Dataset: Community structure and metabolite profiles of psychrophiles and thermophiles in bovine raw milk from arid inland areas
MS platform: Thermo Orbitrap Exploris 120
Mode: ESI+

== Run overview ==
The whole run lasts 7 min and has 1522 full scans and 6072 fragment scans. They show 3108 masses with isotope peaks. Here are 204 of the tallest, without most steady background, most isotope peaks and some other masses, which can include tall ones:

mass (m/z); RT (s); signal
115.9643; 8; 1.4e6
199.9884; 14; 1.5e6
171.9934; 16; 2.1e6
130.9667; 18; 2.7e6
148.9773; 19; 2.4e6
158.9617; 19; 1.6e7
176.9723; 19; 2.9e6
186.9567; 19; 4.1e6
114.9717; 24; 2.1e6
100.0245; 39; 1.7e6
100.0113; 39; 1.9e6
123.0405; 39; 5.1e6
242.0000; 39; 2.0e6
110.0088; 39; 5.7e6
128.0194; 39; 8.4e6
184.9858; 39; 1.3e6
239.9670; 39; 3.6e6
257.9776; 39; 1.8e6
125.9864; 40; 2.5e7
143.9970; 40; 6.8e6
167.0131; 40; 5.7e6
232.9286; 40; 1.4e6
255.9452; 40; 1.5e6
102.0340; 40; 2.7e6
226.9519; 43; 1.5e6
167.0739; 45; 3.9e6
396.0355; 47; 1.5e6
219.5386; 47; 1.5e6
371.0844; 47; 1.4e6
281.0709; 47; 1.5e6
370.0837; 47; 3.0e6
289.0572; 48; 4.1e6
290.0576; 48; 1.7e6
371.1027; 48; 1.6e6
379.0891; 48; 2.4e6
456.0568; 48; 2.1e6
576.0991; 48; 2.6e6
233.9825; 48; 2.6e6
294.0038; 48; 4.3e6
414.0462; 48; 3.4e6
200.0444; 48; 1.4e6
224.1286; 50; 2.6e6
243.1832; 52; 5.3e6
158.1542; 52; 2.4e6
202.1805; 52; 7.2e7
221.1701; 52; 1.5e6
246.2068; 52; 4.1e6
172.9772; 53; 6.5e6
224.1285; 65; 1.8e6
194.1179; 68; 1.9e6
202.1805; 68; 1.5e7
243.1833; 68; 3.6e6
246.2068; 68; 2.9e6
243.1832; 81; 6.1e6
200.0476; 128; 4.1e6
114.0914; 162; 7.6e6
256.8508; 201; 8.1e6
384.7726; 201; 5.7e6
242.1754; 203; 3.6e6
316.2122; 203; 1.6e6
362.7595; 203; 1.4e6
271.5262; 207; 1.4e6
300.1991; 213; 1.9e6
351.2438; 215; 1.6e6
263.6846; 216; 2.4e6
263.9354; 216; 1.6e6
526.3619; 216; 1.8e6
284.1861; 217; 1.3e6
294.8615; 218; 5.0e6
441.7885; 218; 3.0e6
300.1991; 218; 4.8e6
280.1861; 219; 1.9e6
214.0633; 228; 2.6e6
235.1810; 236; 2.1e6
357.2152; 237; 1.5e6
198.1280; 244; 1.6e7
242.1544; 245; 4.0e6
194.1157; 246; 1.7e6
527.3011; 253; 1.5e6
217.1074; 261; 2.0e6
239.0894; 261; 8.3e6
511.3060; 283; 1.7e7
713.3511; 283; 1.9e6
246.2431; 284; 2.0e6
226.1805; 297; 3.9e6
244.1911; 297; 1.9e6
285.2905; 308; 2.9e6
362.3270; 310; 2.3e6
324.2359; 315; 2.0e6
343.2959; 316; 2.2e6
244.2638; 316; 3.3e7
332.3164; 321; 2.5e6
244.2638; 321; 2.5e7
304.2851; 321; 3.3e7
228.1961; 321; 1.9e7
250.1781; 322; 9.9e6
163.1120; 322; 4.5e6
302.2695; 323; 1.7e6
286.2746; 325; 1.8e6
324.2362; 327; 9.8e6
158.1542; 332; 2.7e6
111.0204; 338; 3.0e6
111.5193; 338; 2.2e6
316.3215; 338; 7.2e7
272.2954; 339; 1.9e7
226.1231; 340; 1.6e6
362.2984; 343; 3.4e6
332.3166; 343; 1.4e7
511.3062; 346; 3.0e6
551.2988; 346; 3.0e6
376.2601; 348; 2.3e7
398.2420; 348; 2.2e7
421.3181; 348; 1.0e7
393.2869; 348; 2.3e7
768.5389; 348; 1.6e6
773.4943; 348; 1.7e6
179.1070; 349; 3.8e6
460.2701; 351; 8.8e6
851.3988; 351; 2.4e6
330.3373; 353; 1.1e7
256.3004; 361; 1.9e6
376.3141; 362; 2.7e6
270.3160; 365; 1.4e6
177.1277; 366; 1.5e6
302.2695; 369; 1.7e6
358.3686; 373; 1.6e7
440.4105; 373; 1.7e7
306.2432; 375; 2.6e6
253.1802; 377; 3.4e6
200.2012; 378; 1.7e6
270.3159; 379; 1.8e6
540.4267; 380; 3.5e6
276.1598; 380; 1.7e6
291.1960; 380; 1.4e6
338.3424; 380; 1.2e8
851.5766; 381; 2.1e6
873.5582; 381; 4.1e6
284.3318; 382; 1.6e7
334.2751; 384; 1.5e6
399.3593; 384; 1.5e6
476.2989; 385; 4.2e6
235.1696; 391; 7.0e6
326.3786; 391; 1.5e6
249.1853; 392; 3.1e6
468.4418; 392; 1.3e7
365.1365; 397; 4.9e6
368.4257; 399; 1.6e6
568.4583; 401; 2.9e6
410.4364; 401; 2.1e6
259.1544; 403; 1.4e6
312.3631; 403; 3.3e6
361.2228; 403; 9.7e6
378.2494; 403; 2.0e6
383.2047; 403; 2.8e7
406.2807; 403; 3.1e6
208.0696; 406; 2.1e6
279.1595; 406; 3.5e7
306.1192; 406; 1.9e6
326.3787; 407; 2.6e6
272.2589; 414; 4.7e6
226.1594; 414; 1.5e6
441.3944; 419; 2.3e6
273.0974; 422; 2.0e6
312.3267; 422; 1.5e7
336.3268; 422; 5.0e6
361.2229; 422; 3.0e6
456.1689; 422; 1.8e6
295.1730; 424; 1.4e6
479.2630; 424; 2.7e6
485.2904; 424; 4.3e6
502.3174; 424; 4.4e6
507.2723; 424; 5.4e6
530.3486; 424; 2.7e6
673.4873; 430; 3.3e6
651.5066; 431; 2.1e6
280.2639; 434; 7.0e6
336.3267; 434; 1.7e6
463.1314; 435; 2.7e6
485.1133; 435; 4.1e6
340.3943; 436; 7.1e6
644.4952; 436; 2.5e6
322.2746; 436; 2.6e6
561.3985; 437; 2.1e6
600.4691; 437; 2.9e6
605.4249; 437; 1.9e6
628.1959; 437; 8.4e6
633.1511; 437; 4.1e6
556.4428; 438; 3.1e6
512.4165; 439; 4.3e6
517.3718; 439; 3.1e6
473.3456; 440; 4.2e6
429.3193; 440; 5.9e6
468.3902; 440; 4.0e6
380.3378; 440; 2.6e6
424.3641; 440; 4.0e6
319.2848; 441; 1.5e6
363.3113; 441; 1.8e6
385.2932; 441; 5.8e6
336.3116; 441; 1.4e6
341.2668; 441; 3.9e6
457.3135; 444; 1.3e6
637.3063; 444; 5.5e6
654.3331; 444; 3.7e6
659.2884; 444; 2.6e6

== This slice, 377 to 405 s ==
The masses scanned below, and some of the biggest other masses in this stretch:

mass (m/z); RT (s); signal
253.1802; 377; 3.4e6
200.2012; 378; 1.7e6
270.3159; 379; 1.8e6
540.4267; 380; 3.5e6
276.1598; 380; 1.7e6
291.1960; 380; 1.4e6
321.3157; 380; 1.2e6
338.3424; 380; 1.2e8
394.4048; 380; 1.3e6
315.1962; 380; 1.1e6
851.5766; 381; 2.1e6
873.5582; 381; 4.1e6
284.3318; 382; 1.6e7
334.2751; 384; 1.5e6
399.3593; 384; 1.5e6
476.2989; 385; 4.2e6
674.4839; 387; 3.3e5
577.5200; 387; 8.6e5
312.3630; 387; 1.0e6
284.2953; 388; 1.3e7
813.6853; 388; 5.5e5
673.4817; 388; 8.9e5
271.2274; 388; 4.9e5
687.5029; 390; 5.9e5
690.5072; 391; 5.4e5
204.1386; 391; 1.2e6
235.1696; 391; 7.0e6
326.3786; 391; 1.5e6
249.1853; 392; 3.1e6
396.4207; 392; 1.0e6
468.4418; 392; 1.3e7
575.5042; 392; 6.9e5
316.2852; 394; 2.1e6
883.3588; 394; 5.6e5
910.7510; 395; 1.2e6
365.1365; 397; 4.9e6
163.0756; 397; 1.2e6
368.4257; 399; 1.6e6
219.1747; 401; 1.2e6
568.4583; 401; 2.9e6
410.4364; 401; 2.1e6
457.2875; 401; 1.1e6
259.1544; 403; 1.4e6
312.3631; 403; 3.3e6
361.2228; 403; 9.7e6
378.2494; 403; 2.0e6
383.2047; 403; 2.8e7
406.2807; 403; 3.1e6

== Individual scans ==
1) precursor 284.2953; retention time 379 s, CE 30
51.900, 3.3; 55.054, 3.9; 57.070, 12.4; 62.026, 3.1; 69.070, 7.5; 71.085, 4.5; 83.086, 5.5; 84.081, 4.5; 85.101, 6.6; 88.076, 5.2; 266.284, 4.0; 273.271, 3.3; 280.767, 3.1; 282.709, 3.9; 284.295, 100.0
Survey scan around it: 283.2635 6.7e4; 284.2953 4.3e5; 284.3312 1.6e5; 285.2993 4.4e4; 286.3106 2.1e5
Likely formula C18H37NO ([M+H]+, ion C18H38NO+).
Peaks:
55.054 = C4H7+
57.070 = C4H9+
69.070 = C5H9+
71.085 = C5H11+
83.086 = C6H11+
84.081 = C5H10N+
85.101 = C6H13+
88.076 = C4H10NO+
266.284 = C18H36N+ (loss of H2O)
284.295 = C18H38NO+ precursor
Ranked candidates for C18H37NO [M+H]+:
N-octadecylidenehydroxylamine, CCCCCCCCCCCCCCCCCC=NO 0.09
1-aminooctadec-1-en-2-ol, CCCCCCCCCCCCCCCCC(O)=CN 0.04
other 0.87

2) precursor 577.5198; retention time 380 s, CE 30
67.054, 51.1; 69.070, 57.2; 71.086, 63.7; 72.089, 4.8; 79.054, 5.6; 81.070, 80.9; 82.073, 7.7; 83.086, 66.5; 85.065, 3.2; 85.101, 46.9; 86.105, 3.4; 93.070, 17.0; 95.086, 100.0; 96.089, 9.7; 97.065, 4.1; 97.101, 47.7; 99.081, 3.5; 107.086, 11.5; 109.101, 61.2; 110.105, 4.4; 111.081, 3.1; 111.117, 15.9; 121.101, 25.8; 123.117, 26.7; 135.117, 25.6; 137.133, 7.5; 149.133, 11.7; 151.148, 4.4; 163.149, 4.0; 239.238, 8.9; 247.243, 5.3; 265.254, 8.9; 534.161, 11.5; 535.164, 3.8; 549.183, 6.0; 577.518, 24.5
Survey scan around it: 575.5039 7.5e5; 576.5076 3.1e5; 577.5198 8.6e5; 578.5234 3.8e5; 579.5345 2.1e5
Composition C37H69O4+; not identified further. Likely class: Glycerolipids.
Peaks:
67.054 = C5H7+
69.070 = C5H9+
71.086 = C5H11+
79.054 = C6H7+
81.070 = C6H9+
83.086 = C6H11+
85.101 = C6H13+
93.070 = C7H9+
95.086 = C7H11+
97.065 = C6H9O+
97.101 = C7H13+
107.086 = C8H11+
109.101 = C8H13+
111.117 = C8H15+
121.101 = C9H13+
123.117 = C9H15+
135.117 = C10H15+
137.133 = C10H17+
149.133 = C11H17+
151.148 = C11H19+
239.238 = C16H31O+
247.243 = C18H31+
265.254 = C18H33O+
577.518 = C37H69O4+ precursor

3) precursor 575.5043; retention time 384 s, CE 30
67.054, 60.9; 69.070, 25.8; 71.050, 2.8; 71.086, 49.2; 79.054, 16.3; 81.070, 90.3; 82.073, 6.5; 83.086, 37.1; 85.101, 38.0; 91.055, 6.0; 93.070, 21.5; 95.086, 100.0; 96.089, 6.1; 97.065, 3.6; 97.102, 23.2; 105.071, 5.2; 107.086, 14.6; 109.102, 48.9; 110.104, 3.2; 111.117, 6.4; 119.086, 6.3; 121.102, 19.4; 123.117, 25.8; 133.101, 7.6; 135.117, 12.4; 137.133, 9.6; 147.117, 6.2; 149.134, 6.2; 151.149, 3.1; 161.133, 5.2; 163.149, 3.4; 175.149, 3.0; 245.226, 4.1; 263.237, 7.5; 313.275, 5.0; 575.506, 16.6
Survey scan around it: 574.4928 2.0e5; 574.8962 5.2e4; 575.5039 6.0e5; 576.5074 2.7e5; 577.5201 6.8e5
Composition C37H67O4+; not identified further.
Peaks:
67.054 = C5H7+
69.070 = C5H9+
71.086 = C5H11+
79.054 = C6H7+
81.070 = C6H9+
83.086 = C6H11+
85.101 = C6H13+
91.055 = C7H7+
93.070 = C7H9+
95.086 = C7H11+
97.102 = C7H13+
105.071 = C8H9+
107.086 = C8H11+
109.102 = C8H13+
111.117 = C8H15+
119.086 = C9H11+
121.102 = C9H13+
123.117 = C9H15+
133.101 = C10H13+
135.117 = C10H15+
137.133 = C10H17+
147.117 = C11H15+
149.134 = C11H17+
161.133 = C12H17+
245.226 = C18H29+
263.237 = C18H31O+
313.275 = C19H37O3+
575.506 = C37H67O4+ precursor

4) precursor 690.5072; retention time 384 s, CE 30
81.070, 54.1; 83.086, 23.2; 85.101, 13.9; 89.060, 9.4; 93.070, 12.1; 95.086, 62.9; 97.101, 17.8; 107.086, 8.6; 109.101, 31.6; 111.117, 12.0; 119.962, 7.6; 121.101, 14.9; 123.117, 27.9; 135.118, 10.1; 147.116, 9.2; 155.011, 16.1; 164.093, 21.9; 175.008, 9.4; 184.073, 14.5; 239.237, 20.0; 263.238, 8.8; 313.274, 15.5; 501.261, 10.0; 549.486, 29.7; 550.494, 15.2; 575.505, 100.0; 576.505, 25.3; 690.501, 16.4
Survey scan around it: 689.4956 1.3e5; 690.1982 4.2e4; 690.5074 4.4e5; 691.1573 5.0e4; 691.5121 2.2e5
Composition C37H73NO8P+; not identified further. Likely class: Glycerophospholipids.
Peaks:
81.070 = C6H9+
83.086 = C6H11+
85.101 = C6H13+
93.070 = C7H9+
95.086 = C7H11+
97.101 = C7H13+
107.086 = C8H11+
109.101 = C8H13+
111.117 = C8H15+
121.101 = C9H13+
123.117 = C9H15+
135.118 = C10H15+
147.116 = C11H15+
155.011 = C3H8O5P+
164.093 = C6H14NO4+
184.073 = C5H15NO4P+
239.237 = C16H31O+
263.238 = C18H31O+
313.274 = C19H37O3+
690.501 = C37H73NO8P+ precursor

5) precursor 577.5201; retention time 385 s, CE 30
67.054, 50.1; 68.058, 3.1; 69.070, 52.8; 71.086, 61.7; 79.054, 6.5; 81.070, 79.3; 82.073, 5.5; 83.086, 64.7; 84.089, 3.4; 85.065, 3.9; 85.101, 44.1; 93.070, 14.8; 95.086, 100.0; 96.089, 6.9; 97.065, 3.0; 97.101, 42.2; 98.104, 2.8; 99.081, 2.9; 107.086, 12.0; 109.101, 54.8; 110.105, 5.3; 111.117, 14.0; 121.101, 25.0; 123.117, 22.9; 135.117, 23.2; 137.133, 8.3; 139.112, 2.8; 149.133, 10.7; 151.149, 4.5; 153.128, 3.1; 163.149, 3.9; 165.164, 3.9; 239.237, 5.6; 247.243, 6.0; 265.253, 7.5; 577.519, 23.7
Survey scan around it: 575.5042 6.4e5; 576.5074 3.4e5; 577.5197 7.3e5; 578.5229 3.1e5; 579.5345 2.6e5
Composition C37H69O4+; not identified further.
Peaks:
67.054 = C5H7+
69.070 = C5H9+
71.086 = C5H11+
79.054 = C6H7+
81.070 = C6H9+
83.086 = C6H11+
85.101 = C6H13+
93.070 = C7H9+
95.086 = C7H11+
97.101 = C7H13+
107.086 = C8H11+
109.101 = C8H13+
111.117 = C8H15+
121.101 = C9H13+
123.117 = C9H15+
135.117 = C10H15+
137.133 = C10H17+
149.133 = C11H17+
151.149 = C11H19+
239.237 = C16H31O+
247.243 = C18H31+
265.253 = C18H33O+
577.519 = C37H69O4+ precursor

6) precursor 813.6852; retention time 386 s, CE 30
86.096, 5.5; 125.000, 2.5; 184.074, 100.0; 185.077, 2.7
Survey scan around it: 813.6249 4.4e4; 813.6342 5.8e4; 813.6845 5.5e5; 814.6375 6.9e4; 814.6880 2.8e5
Lipid SM 42:2;O2 (C47H93N2O6P, [M+H]+); chains and positions are not fixed.
Peaks:
86.096 = C5H12N+
184.074 = C5H15NO4P+

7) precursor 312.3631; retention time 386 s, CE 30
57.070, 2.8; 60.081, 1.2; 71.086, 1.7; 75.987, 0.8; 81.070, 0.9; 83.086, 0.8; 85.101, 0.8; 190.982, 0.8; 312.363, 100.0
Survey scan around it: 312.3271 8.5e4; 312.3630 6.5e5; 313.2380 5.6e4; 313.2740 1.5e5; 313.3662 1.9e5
Tentative composition C21H46N+.
Peaks:
57.070 = C4H9+
60.081 = C3H10N+
71.086 = C5H11+
83.086 = C6H11+
85.101 = C6H13+
312.363 = C21H46N+ precursor

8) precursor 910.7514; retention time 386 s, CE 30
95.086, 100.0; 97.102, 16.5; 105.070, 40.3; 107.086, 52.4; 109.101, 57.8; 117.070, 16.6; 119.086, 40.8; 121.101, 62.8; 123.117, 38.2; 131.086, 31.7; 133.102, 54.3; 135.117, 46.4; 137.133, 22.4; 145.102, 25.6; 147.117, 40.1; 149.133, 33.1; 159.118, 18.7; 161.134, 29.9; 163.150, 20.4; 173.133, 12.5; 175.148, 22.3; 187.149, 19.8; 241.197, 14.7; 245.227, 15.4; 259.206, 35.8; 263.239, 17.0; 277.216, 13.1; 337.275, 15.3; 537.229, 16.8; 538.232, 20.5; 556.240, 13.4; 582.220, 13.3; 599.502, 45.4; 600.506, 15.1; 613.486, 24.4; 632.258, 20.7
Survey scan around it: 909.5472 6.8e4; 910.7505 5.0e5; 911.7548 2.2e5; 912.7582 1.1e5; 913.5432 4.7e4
Tentative composition C57H100NO7+.
Peaks:
95.086 = C7H11+
97.102 = C7H13+
105.070 = C8H9+
107.086 = C8H11+
109.101 = C8H13+
117.070 = C9H9+
119.086 = C9H11+
121.101 = C9H13+
123.117 = C9H15+
131.086 = C10H11+
133.102 = C10H13+
135.117 = C10H15+
137.133 = C10H17+
145.102 = C11H13+
147.117 = C11H15+
149.133 = C11H17+
159.118 = C12H15+
161.134 = C12H17+
173.133 = C13H17+
175.148 = C13H19+
187.149 = C14H19+
245.227 = C18H29+
259.206 = C18H27O+
277.216 = C18H29O2+
337.275 = C21H37O3+

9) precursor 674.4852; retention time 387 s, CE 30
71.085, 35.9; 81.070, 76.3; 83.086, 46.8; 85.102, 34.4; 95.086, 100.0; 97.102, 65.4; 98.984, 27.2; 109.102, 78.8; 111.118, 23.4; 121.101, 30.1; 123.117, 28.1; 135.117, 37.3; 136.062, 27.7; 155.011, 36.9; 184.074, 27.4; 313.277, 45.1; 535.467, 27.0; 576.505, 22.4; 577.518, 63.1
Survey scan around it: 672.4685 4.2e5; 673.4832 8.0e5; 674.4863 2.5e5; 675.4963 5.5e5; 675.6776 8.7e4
Likely the lipid PA 34:2 (C37H69O8P, [M+H]+). What was isolated is the M+1 isotope of that ion.

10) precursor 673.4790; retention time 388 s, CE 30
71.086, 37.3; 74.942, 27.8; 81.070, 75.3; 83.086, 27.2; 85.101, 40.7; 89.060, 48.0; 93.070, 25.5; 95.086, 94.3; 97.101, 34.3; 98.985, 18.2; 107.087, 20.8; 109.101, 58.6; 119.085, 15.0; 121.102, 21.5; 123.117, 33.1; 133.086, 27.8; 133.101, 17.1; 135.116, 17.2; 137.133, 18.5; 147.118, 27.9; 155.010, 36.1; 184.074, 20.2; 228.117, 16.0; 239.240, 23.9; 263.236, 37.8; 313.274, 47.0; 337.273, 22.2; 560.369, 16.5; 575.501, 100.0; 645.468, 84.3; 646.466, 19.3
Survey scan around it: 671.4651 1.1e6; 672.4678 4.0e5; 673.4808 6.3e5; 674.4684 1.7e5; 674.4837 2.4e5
Composition C37H70O8P+; not identified further.
Peaks:
71.086 = C5H11+
81.070 = C6H9+
83.086 = C6H11+
85.101 = C6H13+
93.070 = C7H9+
95.086 = C7H11+
97.101 = C7H13+
98.985 = H4O4P+
107.087 = C8H11+
109.101 = C8H13+
119.085 = C9H11+
121.102 = C9H13+
123.117 = C9H15+
133.101 = C10H13+
135.116 = C10H15+
137.133 = C10H17+
147.118 = C11H15+
155.010 = C3H8O5P+
313.274 = C19H37O3+

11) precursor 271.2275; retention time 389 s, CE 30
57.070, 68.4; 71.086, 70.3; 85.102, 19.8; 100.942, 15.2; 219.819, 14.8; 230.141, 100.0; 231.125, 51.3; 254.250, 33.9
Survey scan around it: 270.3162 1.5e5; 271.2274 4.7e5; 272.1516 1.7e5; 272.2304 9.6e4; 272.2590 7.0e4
Tentative composition C16H31O3+. The call may need more than this one scan.

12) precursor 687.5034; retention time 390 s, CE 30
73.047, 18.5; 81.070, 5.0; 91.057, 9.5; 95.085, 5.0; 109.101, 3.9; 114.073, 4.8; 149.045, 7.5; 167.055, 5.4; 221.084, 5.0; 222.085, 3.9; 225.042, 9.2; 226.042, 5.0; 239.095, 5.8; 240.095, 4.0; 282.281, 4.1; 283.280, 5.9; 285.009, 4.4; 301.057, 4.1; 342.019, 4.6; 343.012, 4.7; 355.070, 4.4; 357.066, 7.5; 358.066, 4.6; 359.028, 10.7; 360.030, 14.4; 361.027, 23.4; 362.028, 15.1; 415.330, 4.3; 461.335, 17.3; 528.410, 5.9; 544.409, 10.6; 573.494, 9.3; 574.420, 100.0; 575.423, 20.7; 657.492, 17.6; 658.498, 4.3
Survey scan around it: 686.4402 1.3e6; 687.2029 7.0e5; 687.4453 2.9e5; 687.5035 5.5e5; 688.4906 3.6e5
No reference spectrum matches. No formula scored well. Fragments with one fitting formula: 149.045 C5H9O5+. The spectrum may be mixed.

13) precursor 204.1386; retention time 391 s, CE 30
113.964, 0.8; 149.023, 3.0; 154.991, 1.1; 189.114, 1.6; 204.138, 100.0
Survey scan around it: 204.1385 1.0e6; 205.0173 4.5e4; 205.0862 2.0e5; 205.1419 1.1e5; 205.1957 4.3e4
Tentative composition C13H18NO+. This scan alone may not settle the call.

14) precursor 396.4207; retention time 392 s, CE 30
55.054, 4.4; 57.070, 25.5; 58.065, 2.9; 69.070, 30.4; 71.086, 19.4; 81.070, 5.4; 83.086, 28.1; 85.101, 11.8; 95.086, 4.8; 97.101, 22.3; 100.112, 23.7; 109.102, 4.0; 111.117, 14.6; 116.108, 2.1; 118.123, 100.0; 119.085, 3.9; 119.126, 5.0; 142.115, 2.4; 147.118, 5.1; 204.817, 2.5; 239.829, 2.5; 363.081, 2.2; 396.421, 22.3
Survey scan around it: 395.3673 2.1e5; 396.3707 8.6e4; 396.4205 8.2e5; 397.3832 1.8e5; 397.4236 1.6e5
Likely formula C26H53NO ([M+H]+, ion C26H54NO+).
Peaks:
55.054 = C4H7+
57.070 = C4H9+
69.070 = C5H9+
71.086 = C5H11+
81.070 = C6H9+
83.086 = C6H11+
85.101 = C6H13+
95.086 = C7H11+
97.101 = C7H13+
100.112 = C6H14N+
109.102 = C8H13+
111.117 = C8H15+
118.123 = C6H16NO+
396.421 = C26H54NO+ precursor

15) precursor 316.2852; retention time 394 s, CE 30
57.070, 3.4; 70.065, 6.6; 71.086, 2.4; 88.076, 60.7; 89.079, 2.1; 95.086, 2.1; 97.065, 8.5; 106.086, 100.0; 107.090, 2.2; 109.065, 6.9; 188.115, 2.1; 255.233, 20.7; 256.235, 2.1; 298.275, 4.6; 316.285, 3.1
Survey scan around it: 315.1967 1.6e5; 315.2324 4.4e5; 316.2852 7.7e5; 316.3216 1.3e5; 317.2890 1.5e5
[M+H]+ of C18H37NO3; probably N,N-bis(2-hydroxyethyl)tetradecanamide, CCCCCCCCCCCCCC(=O)N(CCO)CCO or a near isomer.
Peaks:
70.065 = C4H8N+
88.076 = C4H10NO+
97.065 = C6H9O+
106.086 = C4H12NO2+
109.065 = C7H9O+
255.233 = C16H31O2+ (loss of C2H7NO)
298.275 = C18H36NO2+ (loss of H2O)
316.285 = C18H38NO3+ precursor

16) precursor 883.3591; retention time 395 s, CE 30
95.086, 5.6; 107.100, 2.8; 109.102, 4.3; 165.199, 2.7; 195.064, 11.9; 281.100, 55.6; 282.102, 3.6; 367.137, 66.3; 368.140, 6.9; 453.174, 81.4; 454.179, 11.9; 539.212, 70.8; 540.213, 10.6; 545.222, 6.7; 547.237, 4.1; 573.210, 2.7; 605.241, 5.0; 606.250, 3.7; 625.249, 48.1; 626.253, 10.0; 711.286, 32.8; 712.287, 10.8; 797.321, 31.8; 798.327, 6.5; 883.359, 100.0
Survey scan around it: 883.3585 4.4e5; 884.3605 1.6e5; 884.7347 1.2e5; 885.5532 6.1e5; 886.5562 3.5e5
Tentative composition C40H60NaO20+.
Peaks:
95.086 = C7H11+
109.102 = C8H13+
195.064 = C8H12NaO4+
281.100 = C12H18NaO6+
367.137 = C16H24NaO8+
453.174 = C20H30NaO10+
545.222 = C23H38NaO13+
547.237 = C23H40NaO13+
797.321 = C36H54NaO18+ (loss of C4H6O2)
883.359 = C40H60NaO20+ precursor

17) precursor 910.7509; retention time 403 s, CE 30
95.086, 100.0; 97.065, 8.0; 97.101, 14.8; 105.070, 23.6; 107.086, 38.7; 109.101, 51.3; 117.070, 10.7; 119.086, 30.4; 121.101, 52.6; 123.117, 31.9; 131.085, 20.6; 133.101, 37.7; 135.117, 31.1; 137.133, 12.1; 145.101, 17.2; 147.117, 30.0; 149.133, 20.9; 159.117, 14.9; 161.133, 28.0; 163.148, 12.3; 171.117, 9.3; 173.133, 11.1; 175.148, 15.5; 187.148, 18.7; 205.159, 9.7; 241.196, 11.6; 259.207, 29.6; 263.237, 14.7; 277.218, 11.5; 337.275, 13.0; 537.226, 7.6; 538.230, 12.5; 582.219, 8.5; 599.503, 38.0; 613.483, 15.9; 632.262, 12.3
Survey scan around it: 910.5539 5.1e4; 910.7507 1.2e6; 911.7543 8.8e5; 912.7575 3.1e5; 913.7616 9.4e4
Tentative composition C57H100NO7+.
Peaks:
95.086 = C7H11+
97.065 = C6H9O+
97.101 = C7H13+
105.070 = C8H9+
107.086 = C8H11+
109.101 = C8H13+
117.070 = C9H9+
119.086 = C9H11+
121.101 = C9H13+
123.117 = C9H15+
131.085 = C10H11+
133.101 = C10H13+
135.117 = C10H15+
137.133 = C10H17+
145.101 = C11H13+
147.117 = C11H15+
149.133 = C11H17+
159.117 = C12H15+
161.133 = C12H17+
163.148 = C12H19+
171.117 = C13H15+
173.133 = C13H17+
175.148 = C13H19+
187.148 = C14H19+
205.159 = C14H21O+
259.207 = C18H27O+
263.237 = C18H31O+
337.275 = C21H37O3+
599.503 = C39H67O4+
613.483 = C39H65O5+

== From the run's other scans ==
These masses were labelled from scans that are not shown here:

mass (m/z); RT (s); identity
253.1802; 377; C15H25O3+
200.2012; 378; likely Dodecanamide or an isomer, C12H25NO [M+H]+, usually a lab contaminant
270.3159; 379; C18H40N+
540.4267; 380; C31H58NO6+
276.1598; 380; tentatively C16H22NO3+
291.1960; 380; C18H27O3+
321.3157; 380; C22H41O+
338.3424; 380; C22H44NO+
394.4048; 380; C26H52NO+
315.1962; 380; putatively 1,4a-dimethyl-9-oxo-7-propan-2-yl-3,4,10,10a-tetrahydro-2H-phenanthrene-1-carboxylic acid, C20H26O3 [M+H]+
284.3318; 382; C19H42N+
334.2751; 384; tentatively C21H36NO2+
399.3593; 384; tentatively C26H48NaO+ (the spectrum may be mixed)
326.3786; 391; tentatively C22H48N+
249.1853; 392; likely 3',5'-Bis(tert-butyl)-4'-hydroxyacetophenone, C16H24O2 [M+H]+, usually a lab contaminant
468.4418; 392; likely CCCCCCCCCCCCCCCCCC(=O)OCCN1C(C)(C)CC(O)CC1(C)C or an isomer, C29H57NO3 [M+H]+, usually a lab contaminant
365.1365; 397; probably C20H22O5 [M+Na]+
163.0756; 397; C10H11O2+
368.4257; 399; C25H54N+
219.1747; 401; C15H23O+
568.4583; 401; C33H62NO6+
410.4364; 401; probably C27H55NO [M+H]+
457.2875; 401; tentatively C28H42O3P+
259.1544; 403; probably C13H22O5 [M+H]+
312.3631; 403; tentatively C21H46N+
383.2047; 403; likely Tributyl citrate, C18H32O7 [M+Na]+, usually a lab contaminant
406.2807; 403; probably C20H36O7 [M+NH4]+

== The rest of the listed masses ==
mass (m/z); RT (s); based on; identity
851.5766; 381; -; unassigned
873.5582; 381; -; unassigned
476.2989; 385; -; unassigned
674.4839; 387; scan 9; perhaps an isotope peak of C37H70O8P+
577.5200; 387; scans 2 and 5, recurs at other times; C37H69O4+ (perhaps background, or a peak's tail)
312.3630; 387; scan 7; tentatively C21H46N+
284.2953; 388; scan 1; probably C18H37NO [M+H]+
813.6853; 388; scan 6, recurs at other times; SM 42:2;O2, C47H93N2O6P [M+H]+ (perhaps background, or a peak's tail)
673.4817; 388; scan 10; C37H70O8P+
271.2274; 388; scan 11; tentatively C16H31O3+
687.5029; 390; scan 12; unassigned
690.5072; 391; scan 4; C37H73NO8P+
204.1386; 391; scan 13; tentatively C13H18NO+
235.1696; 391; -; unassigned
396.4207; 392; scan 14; probably C26H53NO [M+H]+
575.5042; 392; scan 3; C37H67O4+
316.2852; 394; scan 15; likely N,N-bis(2-hydroxyethyl)tetradecanamide or an isomer, C18H37NO3 [M+H]+, usually a lab contaminant
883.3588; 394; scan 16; tentatively C40H60NaO20+
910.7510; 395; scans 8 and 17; tentatively C57H100NO7+
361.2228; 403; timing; probably [M+H]+ of the molecule that gives 383.2047 (likely Tributyl citrate), usually a lab contaminant
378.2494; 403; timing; probably [M+NH4]+ of the molecule that gives 383.2047 (likely Tributyl citrate), usually a lab contaminant

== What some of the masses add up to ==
- At 403 s, 3 masses probably come from one molecule, likely Tributyl citrate (C18H32O7), usually a lab contaminant: 383.2047 [M+Na]+, 361.2228 [M+H]+ and 378.2494 [M+NH4]+.